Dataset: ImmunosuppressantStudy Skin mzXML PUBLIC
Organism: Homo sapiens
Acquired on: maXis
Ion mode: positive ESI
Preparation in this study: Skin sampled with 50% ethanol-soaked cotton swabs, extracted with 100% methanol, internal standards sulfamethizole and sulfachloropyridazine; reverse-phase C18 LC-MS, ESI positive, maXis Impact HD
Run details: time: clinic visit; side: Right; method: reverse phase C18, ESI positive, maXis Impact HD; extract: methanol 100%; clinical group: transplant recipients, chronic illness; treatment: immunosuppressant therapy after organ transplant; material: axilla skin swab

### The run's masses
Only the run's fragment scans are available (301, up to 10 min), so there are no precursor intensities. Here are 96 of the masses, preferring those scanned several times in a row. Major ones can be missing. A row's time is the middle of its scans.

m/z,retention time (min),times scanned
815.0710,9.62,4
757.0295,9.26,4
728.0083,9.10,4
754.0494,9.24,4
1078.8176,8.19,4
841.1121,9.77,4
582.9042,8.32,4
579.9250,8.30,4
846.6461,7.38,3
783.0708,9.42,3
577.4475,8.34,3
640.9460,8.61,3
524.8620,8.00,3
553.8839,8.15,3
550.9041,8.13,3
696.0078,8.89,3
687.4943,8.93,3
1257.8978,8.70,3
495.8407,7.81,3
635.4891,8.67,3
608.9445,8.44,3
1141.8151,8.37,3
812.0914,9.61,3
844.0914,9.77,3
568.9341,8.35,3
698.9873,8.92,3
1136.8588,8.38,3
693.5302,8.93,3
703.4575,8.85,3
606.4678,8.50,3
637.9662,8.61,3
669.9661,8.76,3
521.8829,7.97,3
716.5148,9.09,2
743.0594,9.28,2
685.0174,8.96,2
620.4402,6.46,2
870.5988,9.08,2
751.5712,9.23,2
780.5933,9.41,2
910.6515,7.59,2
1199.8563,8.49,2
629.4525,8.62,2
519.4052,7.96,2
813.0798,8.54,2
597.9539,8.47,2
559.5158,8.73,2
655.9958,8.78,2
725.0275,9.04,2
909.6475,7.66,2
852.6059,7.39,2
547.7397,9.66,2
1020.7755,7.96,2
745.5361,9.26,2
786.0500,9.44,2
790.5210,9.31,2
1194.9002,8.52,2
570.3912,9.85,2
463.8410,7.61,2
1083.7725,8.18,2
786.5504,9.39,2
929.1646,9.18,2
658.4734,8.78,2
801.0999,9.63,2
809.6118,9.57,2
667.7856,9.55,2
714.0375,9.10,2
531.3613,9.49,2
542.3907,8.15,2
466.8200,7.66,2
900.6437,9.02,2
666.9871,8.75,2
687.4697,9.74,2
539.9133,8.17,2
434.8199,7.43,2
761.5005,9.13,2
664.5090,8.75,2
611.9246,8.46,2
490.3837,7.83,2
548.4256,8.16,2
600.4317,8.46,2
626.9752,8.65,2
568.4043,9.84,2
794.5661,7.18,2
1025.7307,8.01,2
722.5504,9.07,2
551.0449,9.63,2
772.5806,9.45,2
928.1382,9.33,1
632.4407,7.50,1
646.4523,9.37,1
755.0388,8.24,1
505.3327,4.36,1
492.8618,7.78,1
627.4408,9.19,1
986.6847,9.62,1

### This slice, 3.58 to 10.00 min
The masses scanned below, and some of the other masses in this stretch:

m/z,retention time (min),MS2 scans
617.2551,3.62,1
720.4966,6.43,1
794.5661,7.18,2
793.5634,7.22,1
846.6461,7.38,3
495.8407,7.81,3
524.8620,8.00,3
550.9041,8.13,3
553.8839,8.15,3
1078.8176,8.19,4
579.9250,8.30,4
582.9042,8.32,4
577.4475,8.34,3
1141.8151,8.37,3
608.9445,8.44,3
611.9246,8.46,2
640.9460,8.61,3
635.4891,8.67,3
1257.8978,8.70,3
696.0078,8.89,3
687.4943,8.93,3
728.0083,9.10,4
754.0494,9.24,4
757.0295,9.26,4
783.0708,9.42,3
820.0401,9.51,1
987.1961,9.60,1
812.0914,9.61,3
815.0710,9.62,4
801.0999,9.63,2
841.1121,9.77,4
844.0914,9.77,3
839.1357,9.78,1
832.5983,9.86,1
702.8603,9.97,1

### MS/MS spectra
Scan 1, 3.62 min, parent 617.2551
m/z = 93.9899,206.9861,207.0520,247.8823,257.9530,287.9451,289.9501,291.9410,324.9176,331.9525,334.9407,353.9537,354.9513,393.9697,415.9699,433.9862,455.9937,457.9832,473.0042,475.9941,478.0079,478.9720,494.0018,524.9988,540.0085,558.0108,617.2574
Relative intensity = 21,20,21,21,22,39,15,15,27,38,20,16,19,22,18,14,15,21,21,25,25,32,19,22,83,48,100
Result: Ion formula probably C30H42NaO12+. A better scan would help confirm this. Some main peaks are unassigned, so the spectrum may be mixed.

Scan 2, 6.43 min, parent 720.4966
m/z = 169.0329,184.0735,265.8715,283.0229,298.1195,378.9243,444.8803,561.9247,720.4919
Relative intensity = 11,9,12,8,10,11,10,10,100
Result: Precursor ion composition C41H71NO7P+; no structure assigned.
Peak formulas, by exact mass:
- 720.4919 precursor
- 298.1195 C14H21NO4P+
- 184.0735 C5H15NO4P+

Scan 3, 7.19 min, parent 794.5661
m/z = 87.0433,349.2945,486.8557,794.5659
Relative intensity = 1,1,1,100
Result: Ion formula probably C45H81NO8P+. A better scan would help confirm this.
Peak formulas, by exact mass:
- 794.5659 precursor
- 349.2945 C19H41O5+
- 87.0433 C4H7O2+

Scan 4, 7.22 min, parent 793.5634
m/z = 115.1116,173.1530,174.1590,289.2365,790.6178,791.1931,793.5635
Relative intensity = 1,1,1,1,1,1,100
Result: Ion formula probably C40H82NaO13+. This ion alone may not settle the call.

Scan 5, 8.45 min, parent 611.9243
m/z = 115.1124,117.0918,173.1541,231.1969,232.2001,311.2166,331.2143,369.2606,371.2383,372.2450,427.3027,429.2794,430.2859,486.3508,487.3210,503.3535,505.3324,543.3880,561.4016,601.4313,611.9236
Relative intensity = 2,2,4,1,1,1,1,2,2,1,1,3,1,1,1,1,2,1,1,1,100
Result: Small ions: 117.0918 C6H13O2+, 115.1124 C7H15O+. No confident formula. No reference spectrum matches.

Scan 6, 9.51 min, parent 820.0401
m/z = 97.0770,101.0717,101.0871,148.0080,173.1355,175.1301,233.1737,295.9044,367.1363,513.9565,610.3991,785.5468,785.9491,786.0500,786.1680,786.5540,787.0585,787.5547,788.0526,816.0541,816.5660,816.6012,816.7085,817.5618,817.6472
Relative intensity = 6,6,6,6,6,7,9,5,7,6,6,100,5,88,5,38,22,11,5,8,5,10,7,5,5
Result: Precursor loses H2S to 786.0500. Small ions: 101.0717 C4H9N2O+, 97.0770 C5H9N2+. No confident formula. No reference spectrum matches.

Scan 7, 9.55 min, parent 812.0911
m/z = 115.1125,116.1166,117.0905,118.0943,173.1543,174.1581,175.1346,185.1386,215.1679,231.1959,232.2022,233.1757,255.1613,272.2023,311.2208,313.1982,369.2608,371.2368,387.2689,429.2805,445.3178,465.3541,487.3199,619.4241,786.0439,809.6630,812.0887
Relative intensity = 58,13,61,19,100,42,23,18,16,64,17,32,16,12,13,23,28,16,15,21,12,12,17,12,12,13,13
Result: Small ions: 115.1125 C7H15O+. No confident formula. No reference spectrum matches.

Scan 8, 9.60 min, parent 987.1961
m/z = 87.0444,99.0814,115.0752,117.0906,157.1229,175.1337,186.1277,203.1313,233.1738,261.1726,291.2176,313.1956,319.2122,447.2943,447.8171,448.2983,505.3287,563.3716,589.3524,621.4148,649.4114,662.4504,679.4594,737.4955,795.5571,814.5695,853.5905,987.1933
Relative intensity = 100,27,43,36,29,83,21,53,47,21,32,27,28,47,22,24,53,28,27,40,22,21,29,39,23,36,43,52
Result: Small ions: 157.1229 C9H17O2+, 99.0814 C6H11O+, 87.0444 C4H7O2+. No confident formula. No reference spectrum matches.

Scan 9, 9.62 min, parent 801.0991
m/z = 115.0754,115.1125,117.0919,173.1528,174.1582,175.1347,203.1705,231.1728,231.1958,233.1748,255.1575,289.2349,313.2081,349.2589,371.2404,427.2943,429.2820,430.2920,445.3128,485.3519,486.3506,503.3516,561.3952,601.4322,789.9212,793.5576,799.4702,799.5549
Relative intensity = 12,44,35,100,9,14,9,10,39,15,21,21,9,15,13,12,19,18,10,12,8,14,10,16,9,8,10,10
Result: Small ions: 117.0919 C6H13O2+, 115.1125 C7H15O+. No confident formula. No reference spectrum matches.

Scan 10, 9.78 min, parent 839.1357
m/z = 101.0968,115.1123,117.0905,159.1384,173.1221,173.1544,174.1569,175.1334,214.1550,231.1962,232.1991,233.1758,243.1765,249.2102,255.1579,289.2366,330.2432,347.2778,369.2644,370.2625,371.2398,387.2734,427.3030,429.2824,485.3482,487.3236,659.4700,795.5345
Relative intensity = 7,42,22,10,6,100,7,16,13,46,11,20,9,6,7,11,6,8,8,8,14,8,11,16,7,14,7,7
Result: Small ions: 159.1384 C9H19O2+, 115.1123 C7H15O+, 101.0968 C6H13O+. No confident formula. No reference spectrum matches.

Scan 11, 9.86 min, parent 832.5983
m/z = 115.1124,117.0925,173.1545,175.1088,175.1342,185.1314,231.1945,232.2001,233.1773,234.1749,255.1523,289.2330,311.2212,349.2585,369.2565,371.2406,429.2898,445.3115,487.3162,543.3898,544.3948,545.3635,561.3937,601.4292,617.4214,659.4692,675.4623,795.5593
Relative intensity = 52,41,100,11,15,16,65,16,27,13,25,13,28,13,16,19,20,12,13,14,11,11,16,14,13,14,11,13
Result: Small ions: 115.1124 C7H15O+. No confident formula. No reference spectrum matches.

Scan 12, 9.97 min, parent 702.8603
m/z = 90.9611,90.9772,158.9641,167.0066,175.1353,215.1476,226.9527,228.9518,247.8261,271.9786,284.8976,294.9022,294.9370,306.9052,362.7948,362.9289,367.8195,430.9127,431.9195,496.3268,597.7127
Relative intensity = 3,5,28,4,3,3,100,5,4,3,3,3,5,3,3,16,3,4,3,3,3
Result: Likely salt cluster ion.

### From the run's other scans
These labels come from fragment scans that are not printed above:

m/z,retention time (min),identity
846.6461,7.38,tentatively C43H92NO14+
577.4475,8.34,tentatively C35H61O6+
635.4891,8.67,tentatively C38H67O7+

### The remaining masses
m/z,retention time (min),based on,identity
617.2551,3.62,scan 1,tentatively C30H42NaO12+ (the spectrum may be mixed)
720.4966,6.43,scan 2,C41H71NO7P+
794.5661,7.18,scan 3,tentatively C45H81NO8P+
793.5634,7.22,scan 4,tentatively C40H82NaO13+
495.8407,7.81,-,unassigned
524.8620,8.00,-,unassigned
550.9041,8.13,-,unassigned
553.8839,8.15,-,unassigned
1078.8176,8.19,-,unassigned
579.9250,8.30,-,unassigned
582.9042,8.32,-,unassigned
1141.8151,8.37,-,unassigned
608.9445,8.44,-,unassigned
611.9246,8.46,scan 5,unassigned
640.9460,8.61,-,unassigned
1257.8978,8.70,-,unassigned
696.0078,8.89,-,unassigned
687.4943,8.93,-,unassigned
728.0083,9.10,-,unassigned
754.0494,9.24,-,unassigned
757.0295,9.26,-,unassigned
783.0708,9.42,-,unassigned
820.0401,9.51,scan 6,unassigned
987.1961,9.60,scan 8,unassigned
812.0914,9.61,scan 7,unassigned
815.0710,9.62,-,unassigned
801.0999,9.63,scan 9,unassigned
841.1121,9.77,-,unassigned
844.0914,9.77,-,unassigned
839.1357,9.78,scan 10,unassigned
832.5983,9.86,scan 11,unassigned
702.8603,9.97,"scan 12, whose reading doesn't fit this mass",unassigned